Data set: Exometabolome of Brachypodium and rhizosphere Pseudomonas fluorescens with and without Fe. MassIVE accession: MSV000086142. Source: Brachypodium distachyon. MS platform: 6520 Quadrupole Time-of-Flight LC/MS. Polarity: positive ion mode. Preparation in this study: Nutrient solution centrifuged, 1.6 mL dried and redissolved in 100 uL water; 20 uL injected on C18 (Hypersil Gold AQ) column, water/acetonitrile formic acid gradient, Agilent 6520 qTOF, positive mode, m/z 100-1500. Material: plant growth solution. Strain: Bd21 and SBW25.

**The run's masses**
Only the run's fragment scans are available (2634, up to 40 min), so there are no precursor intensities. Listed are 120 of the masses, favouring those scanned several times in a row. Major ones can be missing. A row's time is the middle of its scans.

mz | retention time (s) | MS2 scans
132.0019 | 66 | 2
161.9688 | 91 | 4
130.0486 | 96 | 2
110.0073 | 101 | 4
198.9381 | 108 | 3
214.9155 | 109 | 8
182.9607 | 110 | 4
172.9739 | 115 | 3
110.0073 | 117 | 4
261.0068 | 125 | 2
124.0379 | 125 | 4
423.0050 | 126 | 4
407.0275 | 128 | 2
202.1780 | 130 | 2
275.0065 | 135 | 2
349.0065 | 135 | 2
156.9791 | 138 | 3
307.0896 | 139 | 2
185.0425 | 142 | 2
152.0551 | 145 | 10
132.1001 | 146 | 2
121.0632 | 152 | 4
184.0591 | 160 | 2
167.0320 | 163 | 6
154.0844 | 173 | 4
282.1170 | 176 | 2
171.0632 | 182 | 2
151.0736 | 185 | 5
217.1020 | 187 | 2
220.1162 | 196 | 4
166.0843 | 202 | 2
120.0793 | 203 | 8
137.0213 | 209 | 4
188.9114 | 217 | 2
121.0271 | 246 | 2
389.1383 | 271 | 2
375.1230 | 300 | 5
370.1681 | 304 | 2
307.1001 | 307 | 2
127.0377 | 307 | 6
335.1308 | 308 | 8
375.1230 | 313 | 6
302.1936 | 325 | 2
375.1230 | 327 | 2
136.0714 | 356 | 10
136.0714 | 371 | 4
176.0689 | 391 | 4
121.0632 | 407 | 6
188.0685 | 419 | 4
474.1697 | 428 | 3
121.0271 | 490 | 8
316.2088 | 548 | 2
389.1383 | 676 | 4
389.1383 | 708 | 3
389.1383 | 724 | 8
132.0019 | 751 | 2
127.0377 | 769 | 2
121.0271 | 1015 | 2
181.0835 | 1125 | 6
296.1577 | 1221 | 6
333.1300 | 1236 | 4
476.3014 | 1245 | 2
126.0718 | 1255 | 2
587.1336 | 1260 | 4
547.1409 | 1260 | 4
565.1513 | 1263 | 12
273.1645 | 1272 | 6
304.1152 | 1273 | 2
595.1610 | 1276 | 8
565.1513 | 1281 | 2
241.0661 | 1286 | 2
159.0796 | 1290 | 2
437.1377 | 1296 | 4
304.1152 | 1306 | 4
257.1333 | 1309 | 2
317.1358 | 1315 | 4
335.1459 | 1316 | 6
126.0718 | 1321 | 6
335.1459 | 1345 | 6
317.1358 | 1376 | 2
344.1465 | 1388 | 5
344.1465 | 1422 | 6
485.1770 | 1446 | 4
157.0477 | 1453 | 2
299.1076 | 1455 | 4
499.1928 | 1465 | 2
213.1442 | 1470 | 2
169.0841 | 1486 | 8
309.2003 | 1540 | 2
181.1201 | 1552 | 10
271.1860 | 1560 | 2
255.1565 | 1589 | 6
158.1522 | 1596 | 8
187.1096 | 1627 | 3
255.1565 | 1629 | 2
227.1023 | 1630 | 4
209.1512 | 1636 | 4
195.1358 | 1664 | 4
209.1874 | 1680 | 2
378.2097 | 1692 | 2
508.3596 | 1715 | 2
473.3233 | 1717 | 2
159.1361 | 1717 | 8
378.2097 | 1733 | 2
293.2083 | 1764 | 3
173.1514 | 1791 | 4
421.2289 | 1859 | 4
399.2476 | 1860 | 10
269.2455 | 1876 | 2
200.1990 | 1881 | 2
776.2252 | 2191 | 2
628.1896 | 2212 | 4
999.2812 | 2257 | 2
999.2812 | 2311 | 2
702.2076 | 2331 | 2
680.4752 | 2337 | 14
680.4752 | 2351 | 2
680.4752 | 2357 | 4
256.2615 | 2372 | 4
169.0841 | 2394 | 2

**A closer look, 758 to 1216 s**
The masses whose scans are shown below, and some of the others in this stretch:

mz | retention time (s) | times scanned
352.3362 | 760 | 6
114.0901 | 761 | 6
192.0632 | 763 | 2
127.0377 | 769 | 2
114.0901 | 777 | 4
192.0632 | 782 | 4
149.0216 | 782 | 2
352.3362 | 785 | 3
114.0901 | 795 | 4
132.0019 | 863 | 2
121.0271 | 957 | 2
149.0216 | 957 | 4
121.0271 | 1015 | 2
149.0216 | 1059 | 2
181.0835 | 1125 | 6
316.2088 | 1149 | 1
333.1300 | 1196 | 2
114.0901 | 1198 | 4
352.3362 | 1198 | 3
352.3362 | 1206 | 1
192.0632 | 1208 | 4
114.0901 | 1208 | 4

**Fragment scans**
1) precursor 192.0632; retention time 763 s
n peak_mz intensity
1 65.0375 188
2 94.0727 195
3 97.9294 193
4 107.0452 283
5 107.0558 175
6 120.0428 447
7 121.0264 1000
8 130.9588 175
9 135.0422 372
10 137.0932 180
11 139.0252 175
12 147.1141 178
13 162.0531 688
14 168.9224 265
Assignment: Tentative composition C10H10NO3+. Estimated probability 0.60.
Peak assignments:
162.0531: C9H8NO2+
139.0252: C6H5NO3+•
135.0422: C8H7O2+
121.0264: C7H5O2+
120.0428: C7H6NO+
65.0375: C5H5+

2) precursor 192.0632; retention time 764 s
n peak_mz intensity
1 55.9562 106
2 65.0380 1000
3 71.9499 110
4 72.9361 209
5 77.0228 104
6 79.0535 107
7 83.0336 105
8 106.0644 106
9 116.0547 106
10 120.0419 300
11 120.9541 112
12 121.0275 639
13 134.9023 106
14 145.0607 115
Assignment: Tentative composition C10H10NO3+. This scan alone may not settle the call. Estimated probability 0.78.
Peak assignments:
121.0275: C7H5O2+
106.0644: C7H8N+
79.0535: C6H7+
77.0228: C2H5O3+
65.0380: C5H5+

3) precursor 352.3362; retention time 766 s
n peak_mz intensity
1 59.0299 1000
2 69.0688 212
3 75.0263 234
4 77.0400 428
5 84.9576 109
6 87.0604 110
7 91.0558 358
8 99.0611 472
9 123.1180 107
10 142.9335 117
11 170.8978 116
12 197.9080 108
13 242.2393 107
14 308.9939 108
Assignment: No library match. Formula: undetermined. Fragments with one fitting formula: 69.0688 C5H9+.

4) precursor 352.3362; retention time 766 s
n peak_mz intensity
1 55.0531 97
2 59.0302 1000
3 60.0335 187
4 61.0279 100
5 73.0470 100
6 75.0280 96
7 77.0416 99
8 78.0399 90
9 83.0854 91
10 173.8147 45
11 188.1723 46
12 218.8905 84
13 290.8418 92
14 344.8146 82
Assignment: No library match. Formula: undetermined. Fragments with one fitting formula: 83.0854 C6H11+, 61.0279 C2H5O2+, 55.0531 C4H7+.

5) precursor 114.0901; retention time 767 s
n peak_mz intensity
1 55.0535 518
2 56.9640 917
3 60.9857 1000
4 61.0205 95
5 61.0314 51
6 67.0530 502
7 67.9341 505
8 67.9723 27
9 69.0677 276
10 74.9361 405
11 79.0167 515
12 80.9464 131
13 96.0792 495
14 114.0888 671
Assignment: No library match. Formula: undetermined. Mass differences fit H2O to 96.0792. Fragments with one fitting formula: 67.0530 C5H7+, 55.0535 C4H7+.

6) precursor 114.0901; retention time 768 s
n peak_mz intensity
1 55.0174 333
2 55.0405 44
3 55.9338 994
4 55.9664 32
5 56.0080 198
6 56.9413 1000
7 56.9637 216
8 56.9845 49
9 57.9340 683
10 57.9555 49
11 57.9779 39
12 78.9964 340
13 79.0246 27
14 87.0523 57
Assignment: Likely inorganic or metal-containing ion. Estimated probability 0.80.

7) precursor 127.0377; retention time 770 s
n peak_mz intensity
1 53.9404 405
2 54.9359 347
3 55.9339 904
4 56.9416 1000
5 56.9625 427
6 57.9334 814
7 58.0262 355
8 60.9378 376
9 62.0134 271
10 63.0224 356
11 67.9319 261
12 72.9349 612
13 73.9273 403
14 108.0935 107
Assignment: Tentative composition C6H7O3+. This scan alone may not settle the call. Much of the strong signal is not assigned to this ion.

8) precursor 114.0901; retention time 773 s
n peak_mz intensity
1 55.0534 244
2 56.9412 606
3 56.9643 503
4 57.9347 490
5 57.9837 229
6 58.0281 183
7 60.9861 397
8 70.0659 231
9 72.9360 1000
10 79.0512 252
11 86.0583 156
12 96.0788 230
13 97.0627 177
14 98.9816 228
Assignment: Ion C6H12NO+, likely [M+H]+ of C6H11NO; structure open. Much of the strong signal is not assigned to this ion.

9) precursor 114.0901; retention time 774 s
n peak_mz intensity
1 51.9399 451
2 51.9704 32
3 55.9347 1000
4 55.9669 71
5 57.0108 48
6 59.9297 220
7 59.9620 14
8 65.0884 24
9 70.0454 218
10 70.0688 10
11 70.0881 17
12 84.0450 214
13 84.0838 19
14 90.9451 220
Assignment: Tentative composition C6H12NO+. This scan alone may not settle the call. Much of the strong signal is not assigned to this ion.

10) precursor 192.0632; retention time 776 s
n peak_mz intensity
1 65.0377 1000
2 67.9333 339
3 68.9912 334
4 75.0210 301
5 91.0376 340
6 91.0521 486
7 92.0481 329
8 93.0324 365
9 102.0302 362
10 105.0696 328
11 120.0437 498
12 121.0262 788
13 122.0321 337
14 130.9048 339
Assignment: Tentative composition C10H10NO3+. This scan alone may not settle the call. Much of the strong signal is not assigned to this ion.

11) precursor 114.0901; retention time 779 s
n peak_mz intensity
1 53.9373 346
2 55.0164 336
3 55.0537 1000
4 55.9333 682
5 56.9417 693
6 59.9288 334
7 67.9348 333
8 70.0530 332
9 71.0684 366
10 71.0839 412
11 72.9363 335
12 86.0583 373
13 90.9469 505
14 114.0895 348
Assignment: Ion C6H12NO+, likely [M+H]+ of C6H11NO; structure open. Much of the strong signal is not assigned to this ion.

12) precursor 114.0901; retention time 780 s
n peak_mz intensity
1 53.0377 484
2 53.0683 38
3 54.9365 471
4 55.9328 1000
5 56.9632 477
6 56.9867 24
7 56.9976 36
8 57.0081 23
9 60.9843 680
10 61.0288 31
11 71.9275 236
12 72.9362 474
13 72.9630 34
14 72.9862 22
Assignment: Likely inorganic or metal-containing ion. Estimated probability 0.80.

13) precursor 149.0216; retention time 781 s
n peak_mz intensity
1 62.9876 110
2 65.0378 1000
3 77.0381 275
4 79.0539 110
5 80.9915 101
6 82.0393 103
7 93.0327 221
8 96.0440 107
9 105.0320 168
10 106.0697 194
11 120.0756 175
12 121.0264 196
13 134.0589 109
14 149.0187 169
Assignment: Tentative composition C8H5O3+. Estimated probability 0.85.
Peak assignments:
121.0264: C7H5O2+
105.0320: C7H5O+
93.0327: C6H5O+
77.0381: C6H5+
65.0378: C5H5+

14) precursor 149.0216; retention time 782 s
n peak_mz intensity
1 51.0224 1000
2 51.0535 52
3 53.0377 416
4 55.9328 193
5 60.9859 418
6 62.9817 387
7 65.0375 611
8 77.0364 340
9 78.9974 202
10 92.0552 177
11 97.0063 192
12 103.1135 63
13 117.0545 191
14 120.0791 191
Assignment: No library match. Formula: undetermined. Fragments with one fitting formula: 65.0375 C5H5+, 53.0377 C4H5+, 51.0224 C4H3+.

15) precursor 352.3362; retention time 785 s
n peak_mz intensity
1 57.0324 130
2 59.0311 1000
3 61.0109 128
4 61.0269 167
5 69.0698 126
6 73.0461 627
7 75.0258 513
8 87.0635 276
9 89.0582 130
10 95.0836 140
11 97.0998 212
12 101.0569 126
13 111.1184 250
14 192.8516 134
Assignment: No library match. Formula: undetermined. Fragments with one fitting formula: 97.0998 C7H13+, 89.0582 C4H9O2+, 69.0698 C5H9+, 61.0269 C2H5O2+, 57.0324 C3H5O+.

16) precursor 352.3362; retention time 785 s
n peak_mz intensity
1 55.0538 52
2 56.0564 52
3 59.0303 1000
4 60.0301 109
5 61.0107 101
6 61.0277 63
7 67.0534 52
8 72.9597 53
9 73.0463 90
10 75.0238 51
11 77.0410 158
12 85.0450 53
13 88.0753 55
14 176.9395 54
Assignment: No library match. Formula: undetermined. Fragments with one fitting formula: 88.0753 C4H10NO+, 67.0534 C5H7+, 61.0277 C2H5O2+, 55.0538 C4H7+.

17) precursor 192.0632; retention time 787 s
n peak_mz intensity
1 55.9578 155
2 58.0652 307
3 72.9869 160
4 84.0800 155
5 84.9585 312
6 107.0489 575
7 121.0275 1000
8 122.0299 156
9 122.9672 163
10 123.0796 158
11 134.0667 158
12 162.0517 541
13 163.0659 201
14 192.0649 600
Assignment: Tentative composition C10H10NO3+. This scan alone may not settle the call.

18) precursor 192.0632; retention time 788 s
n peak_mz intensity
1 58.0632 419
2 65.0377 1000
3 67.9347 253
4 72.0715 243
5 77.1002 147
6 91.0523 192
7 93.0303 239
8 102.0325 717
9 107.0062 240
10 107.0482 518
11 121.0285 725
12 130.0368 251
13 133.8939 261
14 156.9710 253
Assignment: Tentative composition C10H10NO3+. This scan alone may not settle the call.

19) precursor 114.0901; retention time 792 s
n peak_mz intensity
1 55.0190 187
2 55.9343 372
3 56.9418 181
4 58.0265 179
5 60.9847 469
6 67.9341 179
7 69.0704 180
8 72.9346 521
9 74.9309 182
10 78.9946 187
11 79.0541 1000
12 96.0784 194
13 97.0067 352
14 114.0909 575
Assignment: Tentative composition C6H12NO+. This scan alone may not settle the call. Much of the strong signal is not assigned to this ion.

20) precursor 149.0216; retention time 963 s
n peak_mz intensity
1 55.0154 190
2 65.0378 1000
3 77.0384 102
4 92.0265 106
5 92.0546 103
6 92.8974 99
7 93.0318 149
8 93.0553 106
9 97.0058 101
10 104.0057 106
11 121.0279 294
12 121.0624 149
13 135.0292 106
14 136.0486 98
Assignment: The ion is C8H5O3+. Estimated probability 0.97.
Peak assignments:
121.0279: C7H5O2+
93.0318: C6H5O+
77.0384: C6H5+
65.0378: C5H5+

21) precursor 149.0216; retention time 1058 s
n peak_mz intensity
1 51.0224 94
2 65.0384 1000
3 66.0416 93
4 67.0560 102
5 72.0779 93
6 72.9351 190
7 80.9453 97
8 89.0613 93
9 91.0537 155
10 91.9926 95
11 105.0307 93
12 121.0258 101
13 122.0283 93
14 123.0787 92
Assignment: The ion is C8H5O3+. Estimated probability 0.94.
Peak assignments:
65.0384: C5H5+
51.0224: C4H3+

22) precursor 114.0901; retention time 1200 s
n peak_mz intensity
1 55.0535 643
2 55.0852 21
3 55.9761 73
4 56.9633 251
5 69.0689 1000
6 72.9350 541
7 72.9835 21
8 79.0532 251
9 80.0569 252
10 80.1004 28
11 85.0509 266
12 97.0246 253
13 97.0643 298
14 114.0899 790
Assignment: Ion C6H12NO+, likely [M+H]+ of C6H11NO; structure open. Estimated probability 0.81.
Peak assignments:
114.0899: C6H12NO+ precursor
97.0643: C6H9O+
79.0532: C6H7+
69.0689: C5H9+
55.0535: C4H7+
Structure candidates for C6H11NO [M+H]+, most likely first:
Caprolactam, OC1=NCCCCC1 0.17
4-amino-2-methylpent-2-enal, CC(C=O)=CC(C)N 0.10
5-amino-3-methylpent-2-enal, CC(=CC=O)CCN 0.05
not listed 0.68

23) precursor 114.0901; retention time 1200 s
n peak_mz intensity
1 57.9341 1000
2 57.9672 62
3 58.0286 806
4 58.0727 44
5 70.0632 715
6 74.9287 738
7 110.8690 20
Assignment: Ion C6H12NO+, likely [M+H]+ of C6H11NO; structure open. Much of the strong signal is not assigned to this ion.

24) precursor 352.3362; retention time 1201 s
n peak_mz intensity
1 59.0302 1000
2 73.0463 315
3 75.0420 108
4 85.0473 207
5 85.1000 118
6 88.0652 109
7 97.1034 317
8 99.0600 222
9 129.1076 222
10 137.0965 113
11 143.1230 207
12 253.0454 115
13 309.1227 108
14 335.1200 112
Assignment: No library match. Formula: undetermined. Fragments with one fitting formula: 85.1000 C6H13+.

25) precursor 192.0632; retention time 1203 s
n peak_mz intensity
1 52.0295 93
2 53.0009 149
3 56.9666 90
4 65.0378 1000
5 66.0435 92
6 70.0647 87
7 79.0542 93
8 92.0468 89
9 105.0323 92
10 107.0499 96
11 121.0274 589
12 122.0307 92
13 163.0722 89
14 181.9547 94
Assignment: Tentative composition C10H10NO3+. Estimated probability 0.85.
Peak assignments:
121.0274: C7H5O2+
105.0323: C7H5O+
79.0542: C6H7+
65.0378: C5H5+
53.0009: C3HO+

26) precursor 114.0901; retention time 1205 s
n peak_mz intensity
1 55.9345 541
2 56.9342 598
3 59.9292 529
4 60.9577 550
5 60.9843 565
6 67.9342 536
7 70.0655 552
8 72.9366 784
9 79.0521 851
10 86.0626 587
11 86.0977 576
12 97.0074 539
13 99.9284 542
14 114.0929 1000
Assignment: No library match. Formula: undetermined. Mass differences fit H2O + NH3 to 79.0521. Fragments with one fitting formula: 70.0655 C4H8N+.

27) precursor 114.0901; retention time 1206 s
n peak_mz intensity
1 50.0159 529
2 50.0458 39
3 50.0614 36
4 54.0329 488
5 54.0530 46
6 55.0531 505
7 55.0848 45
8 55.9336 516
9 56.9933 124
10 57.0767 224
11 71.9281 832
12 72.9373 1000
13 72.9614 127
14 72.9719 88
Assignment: Ion C6H12NO+, likely [M+H]+ of C6H11NO; structure open. Much of the strong signal is not assigned to this ion.

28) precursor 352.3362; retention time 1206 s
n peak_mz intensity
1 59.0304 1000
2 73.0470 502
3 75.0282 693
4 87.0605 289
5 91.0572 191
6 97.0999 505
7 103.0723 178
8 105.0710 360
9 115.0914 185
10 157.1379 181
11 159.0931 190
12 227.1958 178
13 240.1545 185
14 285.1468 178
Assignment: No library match. Formula: undetermined. Fragments with one fitting formula: 97.0999 C7H13+.

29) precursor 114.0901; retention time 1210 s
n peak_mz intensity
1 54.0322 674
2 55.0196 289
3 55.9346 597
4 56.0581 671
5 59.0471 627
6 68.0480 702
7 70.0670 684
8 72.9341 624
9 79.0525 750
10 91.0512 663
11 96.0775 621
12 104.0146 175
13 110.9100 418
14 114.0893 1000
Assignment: Tentative composition C6H12NO+. Much of the strong signal is not assigned to this ion.

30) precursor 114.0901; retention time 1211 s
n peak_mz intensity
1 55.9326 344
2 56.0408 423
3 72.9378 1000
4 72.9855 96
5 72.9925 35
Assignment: Tentative composition C6H12NO+. Much of the strong signal is not assigned to this ion.

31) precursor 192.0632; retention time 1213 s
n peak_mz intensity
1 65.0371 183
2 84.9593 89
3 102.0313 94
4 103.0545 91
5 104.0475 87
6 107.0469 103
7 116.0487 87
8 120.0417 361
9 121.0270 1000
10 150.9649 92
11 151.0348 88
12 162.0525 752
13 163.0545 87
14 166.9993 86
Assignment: Tentative composition C10H10NO3+.

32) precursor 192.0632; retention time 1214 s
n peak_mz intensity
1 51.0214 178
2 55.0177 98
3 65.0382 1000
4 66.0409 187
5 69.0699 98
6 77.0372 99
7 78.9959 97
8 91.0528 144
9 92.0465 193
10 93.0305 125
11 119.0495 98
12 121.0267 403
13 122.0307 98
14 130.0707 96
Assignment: Tentative composition C10H10NO3+. This scan alone may not settle the call. Estimated probability 0.81.
Peak assignments:
121.0267: C7H5O2+
91.0528: C7H7+
77.0372: C6H5+
65.0382: C5H5+
55.0177: C3H3O+

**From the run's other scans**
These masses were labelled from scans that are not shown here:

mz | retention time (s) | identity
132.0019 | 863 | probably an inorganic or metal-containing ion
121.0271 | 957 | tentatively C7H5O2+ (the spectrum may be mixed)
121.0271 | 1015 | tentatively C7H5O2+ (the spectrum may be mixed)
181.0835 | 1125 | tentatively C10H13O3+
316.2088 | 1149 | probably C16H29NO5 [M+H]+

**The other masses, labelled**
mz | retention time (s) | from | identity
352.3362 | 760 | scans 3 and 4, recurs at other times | unlabelled (perhaps background, or a peak's tail)
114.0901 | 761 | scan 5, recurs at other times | unlabelled (perhaps background, or a peak's tail)
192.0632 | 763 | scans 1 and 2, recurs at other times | tentatively C10H10NO3+ (perhaps background, or a peak's tail)
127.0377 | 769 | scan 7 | tentatively C6H7O3+ (the spectrum may be mixed)
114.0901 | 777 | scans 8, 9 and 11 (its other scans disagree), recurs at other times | probably C6H11NO [M+H]+ (the spectrum may be mixed) (perhaps background, or a peak's tail)
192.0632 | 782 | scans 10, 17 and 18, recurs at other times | tentatively C10H10NO3+ (the spectrum may be mixed) (perhaps background, or a peak's tail)
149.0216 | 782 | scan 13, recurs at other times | tentatively C8H5O3+ (perhaps background, or a peak's tail)
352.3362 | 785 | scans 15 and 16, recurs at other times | unlabelled (perhaps background, or a peak's tail)
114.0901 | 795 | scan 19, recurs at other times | tentatively C6H12NO+ (the spectrum may be mixed) (perhaps background, or a peak's tail)
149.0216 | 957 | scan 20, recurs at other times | C8H5O3+ (perhaps background, or a peak's tail)
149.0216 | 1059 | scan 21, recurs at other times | C8H5O3+ (perhaps background, or a peak's tail)
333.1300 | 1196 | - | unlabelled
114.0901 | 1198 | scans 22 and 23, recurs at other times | probably C6H11NO [M+H]+ (perhaps background, or a peak's tail)
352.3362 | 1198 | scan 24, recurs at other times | unlabelled (perhaps background, or a peak's tail)
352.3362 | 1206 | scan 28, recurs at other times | unlabelled (perhaps background, or a peak's tail)
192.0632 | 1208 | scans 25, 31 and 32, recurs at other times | tentatively C10H10NO3+ (perhaps background, or a peak's tail)
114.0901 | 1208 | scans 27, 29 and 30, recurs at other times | probably C6H11NO [M+H]+ (the spectrum may be mixed) (perhaps background, or a peak's tail)